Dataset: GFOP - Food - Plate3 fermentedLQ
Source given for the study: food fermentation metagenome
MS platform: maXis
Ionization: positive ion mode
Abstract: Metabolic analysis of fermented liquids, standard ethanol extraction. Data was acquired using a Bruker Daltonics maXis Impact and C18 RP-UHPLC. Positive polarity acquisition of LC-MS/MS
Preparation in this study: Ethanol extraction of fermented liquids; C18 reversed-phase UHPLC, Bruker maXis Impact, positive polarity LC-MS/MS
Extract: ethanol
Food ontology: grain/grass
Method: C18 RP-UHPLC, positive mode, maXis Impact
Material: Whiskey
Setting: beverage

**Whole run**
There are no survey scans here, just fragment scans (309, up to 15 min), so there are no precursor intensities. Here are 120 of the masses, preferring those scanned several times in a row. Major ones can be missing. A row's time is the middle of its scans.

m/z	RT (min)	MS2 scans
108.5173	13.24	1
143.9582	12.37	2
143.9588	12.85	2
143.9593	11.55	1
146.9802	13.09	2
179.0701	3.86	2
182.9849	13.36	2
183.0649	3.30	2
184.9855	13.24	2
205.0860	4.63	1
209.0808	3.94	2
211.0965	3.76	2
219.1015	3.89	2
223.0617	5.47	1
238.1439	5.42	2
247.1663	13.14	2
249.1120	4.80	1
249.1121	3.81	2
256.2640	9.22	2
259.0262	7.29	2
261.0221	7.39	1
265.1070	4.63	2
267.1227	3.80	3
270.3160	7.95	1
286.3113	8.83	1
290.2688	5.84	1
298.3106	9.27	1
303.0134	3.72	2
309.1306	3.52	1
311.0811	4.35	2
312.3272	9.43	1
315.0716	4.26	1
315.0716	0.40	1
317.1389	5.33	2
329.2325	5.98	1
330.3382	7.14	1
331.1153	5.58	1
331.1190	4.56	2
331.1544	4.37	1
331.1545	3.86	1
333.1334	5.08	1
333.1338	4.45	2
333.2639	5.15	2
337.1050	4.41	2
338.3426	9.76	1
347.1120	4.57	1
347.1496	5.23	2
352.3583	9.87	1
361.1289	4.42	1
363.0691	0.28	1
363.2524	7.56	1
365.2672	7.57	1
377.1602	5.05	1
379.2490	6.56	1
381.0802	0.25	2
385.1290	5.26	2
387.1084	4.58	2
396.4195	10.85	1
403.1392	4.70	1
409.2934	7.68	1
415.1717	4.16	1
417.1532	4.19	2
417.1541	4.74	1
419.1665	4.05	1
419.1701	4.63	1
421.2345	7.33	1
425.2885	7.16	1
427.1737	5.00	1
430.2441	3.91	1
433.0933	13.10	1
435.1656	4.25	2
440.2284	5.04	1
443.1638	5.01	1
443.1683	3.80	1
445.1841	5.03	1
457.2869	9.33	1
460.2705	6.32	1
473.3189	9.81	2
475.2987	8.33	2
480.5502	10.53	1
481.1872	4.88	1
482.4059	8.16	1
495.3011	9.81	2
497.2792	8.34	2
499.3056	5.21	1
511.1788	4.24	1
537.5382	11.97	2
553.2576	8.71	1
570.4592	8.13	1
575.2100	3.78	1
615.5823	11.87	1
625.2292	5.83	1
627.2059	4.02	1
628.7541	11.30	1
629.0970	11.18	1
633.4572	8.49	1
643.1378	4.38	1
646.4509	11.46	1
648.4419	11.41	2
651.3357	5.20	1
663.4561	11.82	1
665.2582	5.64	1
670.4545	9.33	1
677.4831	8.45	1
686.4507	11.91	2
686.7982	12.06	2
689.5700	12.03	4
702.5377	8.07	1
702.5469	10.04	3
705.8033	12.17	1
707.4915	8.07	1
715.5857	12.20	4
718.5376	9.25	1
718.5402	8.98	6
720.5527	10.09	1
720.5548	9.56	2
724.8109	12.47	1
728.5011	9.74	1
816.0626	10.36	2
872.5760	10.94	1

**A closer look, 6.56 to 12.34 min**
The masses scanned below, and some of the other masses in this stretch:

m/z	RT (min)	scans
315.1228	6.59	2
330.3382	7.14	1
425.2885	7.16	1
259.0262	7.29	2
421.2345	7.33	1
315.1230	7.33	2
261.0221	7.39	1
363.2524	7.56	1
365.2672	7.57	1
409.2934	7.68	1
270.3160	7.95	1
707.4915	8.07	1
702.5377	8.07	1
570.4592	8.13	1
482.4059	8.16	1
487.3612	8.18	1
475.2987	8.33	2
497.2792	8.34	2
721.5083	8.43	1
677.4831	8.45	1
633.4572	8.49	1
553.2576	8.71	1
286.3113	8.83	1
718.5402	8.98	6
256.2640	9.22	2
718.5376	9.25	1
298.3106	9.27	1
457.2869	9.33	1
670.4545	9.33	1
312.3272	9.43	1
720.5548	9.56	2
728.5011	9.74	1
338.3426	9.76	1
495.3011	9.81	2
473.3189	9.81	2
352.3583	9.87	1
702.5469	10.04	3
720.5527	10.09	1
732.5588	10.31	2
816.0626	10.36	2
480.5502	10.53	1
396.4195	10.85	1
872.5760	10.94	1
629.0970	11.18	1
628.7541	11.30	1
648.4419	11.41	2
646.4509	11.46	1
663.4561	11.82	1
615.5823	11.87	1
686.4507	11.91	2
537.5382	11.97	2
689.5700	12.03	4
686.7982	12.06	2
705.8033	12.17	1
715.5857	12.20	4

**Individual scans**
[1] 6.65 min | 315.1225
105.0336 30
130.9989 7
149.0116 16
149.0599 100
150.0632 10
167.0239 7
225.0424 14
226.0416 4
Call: Tentatively Diethylene glycol dibenzoate, O=C(OCCOCCOC(=O)c1ccccc1)c1ccccc1 (C18H18O5, [M+H]+).
Possible structures for C18H18O5 [M+H]+ (probability):
- Diethylene glycol dibenzoate, O=C(OCCOCCOC(=O)c1ccccc1)c1ccccc1, p=69%
- none of these, p=31%
Peak formulas, by exact mass:
- m/z 149.0599 C9H9O2+
- m/z 105.0336 C7H5O+

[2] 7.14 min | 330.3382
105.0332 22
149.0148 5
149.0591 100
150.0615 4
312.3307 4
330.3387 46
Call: The ion is C20H44NO2+.

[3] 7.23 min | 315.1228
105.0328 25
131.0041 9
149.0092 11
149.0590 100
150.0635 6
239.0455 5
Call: Tentatively Diethylene glycol dibenzoate, O=C(OCCOCCOC(=O)c1ccccc1)c1ccccc1 (C18H18O5, [M+H]+).
Possible structures for C18H18O5 [M+H]+ (probability):
- Diethylene glycol dibenzoate, O=C(OCCOCCOC(=O)c1ccccc1)c1ccccc1, p=69%
- none of these, p=31%
Peak formulas, by exact mass:
- m/z 149.0590 C9H9O2+
- m/z 105.0328 C7H5O+

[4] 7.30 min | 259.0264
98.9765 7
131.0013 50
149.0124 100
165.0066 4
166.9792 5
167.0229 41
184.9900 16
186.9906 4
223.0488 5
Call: Reads as metal adduct ion.

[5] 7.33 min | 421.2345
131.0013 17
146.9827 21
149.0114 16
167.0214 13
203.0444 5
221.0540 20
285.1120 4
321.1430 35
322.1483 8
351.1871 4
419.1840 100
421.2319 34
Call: Tri(butoxyethyl)phosphate, CCCCOCCOP(=O)(OCCOCCCC)OCCOCCCC; C18H39O7P, [M+Na]+. No standard was run.

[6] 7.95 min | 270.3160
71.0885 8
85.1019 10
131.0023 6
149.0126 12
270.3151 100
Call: The ion is C18H40N+.

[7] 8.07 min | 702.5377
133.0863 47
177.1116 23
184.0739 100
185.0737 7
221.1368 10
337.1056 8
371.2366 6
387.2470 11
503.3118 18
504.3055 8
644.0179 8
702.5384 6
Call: Candidate ion formulas, none certain: C39H77NO7P+ 0.25.

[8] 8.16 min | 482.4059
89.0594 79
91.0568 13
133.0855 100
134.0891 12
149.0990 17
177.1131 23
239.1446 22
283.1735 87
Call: Likely formula C25H52O7 ([M+NH4]+, ion C25H56NO7+). Class: Organooxygen compounds.
Possible structures for C25H52O7 [M+NH4]+ (probability):
- CCCCCCCCCCCCCOCCOCCOCCOCCOCCOCCO, p=27%
- CCCCCCCCCCCC(C)OCCOCCOCCOCCOCCOCCO (in silico), p=8%
- none of these, p=65%
Peak formulas, by exact mass:
- m/z 283.1735 C12H27O7+

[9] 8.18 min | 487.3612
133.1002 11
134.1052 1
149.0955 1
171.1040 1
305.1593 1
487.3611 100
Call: Elutes with scan 8, and together they fit one molecule, C25H52O7, as [M+NH4]+ there and [M+Na]+ here. The ion is then C25H52NaO7+.
Peak formulas, by exact mass:
- m/z 487.3611 C25H52NaO7+ (precursor)
- m/z 305.1593 C12H26NaO7+
- m/z 149.0955 C10H13O+
- m/z 133.1002 C10H13+

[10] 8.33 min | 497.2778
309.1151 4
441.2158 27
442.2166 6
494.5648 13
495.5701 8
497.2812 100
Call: The ion is C28H43NaO4P+. Another ion of the same compound would help confirm this.

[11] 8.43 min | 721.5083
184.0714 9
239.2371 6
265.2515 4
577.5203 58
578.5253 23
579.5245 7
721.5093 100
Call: Tentative composition C36H74NaO12+. Another ion of the same compound would help confirm this.
Peak formulas, by exact mass:
- m/z 721.5093 C36H74NaO12+ (precursor)
- m/z 239.2371 C16H31O+

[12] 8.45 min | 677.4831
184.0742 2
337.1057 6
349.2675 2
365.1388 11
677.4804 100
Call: Tentative composition C34H70NaO11+. Another ion of the same compound would help confirm this.

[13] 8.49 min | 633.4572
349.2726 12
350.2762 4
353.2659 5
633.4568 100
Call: The ion is C32H66NaO10+. Another ion of the same compound would help confirm this.

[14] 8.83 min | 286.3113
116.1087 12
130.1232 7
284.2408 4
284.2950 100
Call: The ion is C18H40NO+.

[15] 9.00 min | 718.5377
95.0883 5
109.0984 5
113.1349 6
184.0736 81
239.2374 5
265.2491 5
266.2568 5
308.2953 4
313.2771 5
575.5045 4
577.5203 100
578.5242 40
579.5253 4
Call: The ion is C39H77NO8P+. Class: Glycerophospholipids.
Peak formulas, by exact mass:
- m/z 577.5203 C37H69O4+
- m/z 575.5045 C37H67O4+
- m/z 308.2953 C20H38NO+
- m/z 239.2374 C16H31O+
- m/z 184.0736 C5H15NO4P+

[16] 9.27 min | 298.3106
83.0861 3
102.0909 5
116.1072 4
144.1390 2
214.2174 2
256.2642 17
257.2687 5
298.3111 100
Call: Likely formula C19H39NO ([M+H]+, ion C19H40NO+). Class: Fatty Acyls.
Possible structures for C19H39NO [M+H]+ (probability):
- Hexadecanoic acid propylamide, CCCCCCCCCCCCCCCC(=O)NCCC, p=15%
- Palmitoylisopropylamide, CCCCCCCCCCCCCCCC(=O)NC(C)C, p=9%
- none of these, p=76%
Peak formulas, by exact mass:
- m/z 298.3111 C19H40NO+ (precursor)
- m/z 256.2642 C16H34NO+ (C3H6 lost)
- m/z 214.2174 C13H28NO+ (C6H12 lost)
- m/z 144.1390 C8H18NO+
- m/z 116.1072 C6H14NO+
- m/z 102.0909 C5H12NO+
- m/z 83.0861 C6H11+

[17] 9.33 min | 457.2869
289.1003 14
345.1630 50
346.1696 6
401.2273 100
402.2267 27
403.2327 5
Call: Tentative composition C28H42O3P+.
Possible structures for C28H41O3P [M+H]+ (probability):
- CC(C)(C)c1cc(C(C)(C)C)c2op(O)oc3c(C(C)(C)C)cc(C(C)(C)C)cc3c2c1, p=27%
- none of these, p=73%
Peak formulas, by exact mass:
- m/z 401.2273 C24H34O3P+ (C4H8 lost)
- m/z 345.1630 C20H26O3P+
- m/z 289.1003 C16H18O3P+

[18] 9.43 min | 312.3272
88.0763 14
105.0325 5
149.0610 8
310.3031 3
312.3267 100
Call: Likely formula C20H41NO ([M+H]+, ion C20H42NO+).

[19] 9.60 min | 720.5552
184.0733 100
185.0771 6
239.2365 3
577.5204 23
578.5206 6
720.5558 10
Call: Fragments are those of a phosphatidylcholine. Mass fits PC 31:0, C39H78NO8P, as [M+H]+.
Peak formulas, by exact mass:
- m/z 720.5558 C39H79NO8P+ (precursor)
- m/z 577.5204 C37H69O4+
- m/z 184.0733 C5H15NO4P+

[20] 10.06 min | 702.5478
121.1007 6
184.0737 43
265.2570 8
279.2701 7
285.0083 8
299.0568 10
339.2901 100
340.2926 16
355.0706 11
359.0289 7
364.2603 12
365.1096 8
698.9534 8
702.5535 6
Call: The ion is C39H77NO7P+. Class: Glycerophospholipids.
Peak formulas, by exact mass:
- m/z 339.2901 C21H39O3+
- m/z 279.2701 C19H35O+
- m/z 184.0737 C5H15NO4P+
- m/z 121.1007 C9H13+

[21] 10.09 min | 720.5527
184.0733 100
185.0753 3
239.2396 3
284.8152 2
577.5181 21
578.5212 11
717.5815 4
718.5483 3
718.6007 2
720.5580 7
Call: PC 31:0, C39H78NO8P, [M+H]+; phosphatidylcholine by its class-specific fragments.
Peak formulas, by exact mass:
- m/z 720.5580 C39H79NO8P+ (precursor)
- m/z 577.5181 C37H69O4+
- m/z 184.0733 C5H15NO4P+

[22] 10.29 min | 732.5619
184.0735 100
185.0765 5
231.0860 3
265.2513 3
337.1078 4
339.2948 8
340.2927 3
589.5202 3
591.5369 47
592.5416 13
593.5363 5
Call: The ion is C40H79NO8P+. Class: Glycerophospholipids.
Peak formulas, by exact mass:
- m/z 591.5369 C38H71O4+
- m/z 184.0735 C5H15NO4P+

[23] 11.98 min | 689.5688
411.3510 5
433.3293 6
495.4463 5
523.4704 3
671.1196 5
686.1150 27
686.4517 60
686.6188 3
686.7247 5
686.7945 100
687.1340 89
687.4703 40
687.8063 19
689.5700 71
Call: Tentative composition C41H78NaO6+. Much of the strong signal is not assigned to this ion.

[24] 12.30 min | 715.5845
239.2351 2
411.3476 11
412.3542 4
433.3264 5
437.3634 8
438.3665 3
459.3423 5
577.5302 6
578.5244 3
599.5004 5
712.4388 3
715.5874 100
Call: Likely formula C43H80O6 ([M+Na]+, ion C43H80NaO6+). Class: Glycerolipids.
Peak formulas, by exact mass:
- m/z 715.5874 C43H80NaO6+ (precursor)
- m/z 599.5004 C37H68NaO4+
- m/z 459.3423 C27H48NaO4+
- m/z 433.3264 C25H46NaO4+
- m/z 239.2351 C16H31O+

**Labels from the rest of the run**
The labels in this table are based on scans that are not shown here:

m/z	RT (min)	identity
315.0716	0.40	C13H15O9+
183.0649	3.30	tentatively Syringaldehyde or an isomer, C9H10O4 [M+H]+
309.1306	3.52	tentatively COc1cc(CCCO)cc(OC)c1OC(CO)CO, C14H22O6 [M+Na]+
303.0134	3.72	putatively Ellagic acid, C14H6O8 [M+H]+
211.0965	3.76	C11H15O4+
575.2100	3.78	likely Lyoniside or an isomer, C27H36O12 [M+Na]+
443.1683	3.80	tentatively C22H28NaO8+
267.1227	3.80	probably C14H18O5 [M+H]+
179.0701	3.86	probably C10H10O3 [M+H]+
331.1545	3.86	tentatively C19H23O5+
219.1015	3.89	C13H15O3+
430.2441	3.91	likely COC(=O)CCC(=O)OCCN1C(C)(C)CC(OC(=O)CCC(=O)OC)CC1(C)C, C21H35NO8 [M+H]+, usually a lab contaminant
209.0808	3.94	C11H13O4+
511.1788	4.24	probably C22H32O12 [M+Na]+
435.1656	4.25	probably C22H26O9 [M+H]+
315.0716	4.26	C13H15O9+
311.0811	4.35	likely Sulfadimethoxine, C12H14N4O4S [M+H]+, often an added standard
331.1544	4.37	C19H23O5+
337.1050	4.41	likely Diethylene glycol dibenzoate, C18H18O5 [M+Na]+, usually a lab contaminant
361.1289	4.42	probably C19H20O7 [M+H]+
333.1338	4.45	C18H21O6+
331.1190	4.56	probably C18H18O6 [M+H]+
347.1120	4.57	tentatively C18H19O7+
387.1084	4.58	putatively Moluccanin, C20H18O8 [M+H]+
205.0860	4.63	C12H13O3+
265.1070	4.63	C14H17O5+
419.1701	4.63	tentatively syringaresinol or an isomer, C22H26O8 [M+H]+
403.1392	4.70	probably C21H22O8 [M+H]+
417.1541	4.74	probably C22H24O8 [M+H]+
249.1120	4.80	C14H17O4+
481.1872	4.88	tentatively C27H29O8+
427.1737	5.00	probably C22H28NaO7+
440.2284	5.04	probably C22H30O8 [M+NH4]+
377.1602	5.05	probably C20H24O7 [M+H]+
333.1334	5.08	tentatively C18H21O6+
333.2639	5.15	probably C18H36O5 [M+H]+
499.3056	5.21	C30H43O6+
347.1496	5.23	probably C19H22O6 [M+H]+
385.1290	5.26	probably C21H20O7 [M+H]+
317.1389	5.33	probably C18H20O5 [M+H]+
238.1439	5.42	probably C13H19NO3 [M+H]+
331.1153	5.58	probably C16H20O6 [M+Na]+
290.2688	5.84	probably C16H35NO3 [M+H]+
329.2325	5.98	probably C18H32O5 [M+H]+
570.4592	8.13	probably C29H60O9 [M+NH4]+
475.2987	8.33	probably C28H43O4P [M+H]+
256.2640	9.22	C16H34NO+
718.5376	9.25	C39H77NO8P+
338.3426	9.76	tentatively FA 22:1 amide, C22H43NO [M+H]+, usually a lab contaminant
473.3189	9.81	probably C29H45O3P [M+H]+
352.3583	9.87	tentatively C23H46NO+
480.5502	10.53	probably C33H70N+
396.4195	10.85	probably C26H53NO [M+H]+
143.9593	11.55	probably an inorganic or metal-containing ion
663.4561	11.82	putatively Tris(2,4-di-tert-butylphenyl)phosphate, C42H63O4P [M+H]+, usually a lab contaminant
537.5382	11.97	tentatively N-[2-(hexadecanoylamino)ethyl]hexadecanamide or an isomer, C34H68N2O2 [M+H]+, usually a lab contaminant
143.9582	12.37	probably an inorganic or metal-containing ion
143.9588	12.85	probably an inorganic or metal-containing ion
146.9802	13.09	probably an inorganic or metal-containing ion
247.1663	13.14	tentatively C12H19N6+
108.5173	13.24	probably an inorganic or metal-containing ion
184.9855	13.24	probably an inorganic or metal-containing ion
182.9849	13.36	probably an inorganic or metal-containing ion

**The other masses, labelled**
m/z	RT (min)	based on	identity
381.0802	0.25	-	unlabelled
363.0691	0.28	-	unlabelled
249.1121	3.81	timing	probably [M+H-H2O]+ of the molecule that gives 267.1227 (C14H18O5)
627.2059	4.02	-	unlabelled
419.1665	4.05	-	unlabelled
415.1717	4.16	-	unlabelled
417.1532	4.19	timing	probably [M+H-H2O]+ of the molecule that gives 435.1656 (C22H26O9)
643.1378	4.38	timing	probably [2M+Na]+ of the molecule that gives 311.0811 (likely Sulfadimethoxine), often an added standard
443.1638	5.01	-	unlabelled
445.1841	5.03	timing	probably [M+Na]+ of the molecule that gives 440.2284 (C22H30O8)
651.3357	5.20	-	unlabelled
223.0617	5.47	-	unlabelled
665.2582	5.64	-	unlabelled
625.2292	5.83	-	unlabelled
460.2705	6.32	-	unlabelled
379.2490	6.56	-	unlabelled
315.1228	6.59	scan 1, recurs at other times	tentatively Diethylene glycol dibenzoate, C18H18O5 [M+H]+, usually a lab contaminant (perhaps background, or a peak's tail)
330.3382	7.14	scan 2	probably C20H44NO2+
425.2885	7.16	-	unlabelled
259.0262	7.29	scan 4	probably a metal adduct ion
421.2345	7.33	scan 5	likely Tri(butoxyethyl)phosphate, C18H39O7P [M+Na]+, usually a lab contaminant
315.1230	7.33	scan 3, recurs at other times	tentatively Diethylene glycol dibenzoate, C18H18O5 [M+H]+, usually a lab contaminant (perhaps background, or a peak's tail)
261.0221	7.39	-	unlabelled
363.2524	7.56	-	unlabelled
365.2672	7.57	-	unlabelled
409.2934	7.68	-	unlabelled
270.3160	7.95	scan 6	probably C18H40N+
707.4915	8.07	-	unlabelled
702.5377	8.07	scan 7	unlabelled
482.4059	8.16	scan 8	probably C25H52O7 [M+NH4]+
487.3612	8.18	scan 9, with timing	probably [M+Na]+ of the molecule that gives 482.4059 (C25H52O7)
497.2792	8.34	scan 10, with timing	probably [M+Na]+ of the molecule that gives 475.2987 (C28H43O4P)
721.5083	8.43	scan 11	tentatively C36H74NaO12+
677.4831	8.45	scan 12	tentatively C34H70NaO11+
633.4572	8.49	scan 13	probably C32H66NaO10+
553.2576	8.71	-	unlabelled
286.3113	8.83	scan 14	probably C18H40NO+
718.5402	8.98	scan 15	C39H77NO8P+
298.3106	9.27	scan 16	probably C19H39NO [M+H]+
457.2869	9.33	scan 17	tentatively C28H42O3P+
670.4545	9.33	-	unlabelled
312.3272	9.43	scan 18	probably C20H41NO [M+H]+
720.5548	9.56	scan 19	PC 31:0, C39H78NO8P [M+H]+
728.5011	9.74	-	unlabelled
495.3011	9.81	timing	probably [M+Na]+ of the molecule that gives 473.3189 (C29H45O3P)
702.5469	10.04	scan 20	C39H77NO7P+
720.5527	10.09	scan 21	PC 31:0, C39H78NO8P [M+H]+
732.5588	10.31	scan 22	C40H79NO8P+
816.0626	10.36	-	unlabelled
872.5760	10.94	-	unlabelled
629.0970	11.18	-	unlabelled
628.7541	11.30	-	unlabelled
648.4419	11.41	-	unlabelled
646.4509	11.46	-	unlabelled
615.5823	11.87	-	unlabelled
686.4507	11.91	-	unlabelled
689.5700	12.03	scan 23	tentatively C41H78NaO6+ (the spectrum may be mixed)
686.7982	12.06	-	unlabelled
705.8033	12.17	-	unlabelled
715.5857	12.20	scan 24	probably C43H80O6 [M+Na]+
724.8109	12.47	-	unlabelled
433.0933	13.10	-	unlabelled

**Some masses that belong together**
- At 3.80 min, 2 masses probably come from one molecule, C14H18O5: 267.1227 [M+H]+ and 249.1121 [M+H-H2O]+.
- At 4.25 min, 2 masses probably come from one molecule, C22H26O9: 435.1656 [M+H]+ and 417.1532 [M+H-H2O]+.
- At 4.35 min, 2 masses probably come from one molecule, likely Sulfadimethoxine (C12H14N4O4S), often an added standard: 311.0811 [M+H]+ and 643.1378 [2M+Na]+.
- At 5.04 min, 2 masses probably come from one molecule, C22H30O8: 440.2284 [M+NH4]+ and 445.1841 [M+Na]+.
- At 8.16 min, 2 masses probably come from one molecule, C25H52O7: 482.4059 [M+NH4]+ and 487.3612 [M+Na]+.
- At 8.33 min, 2 masses probably come from one molecule, C28H43O4P: 475.2987 [M+H]+ and 497.2792 [M+Na]+.
- At 9.81 min, 2 masses probably come from one molecule, C29H45O3P: 473.3189 [M+H]+ and 495.3011 [M+Na]+.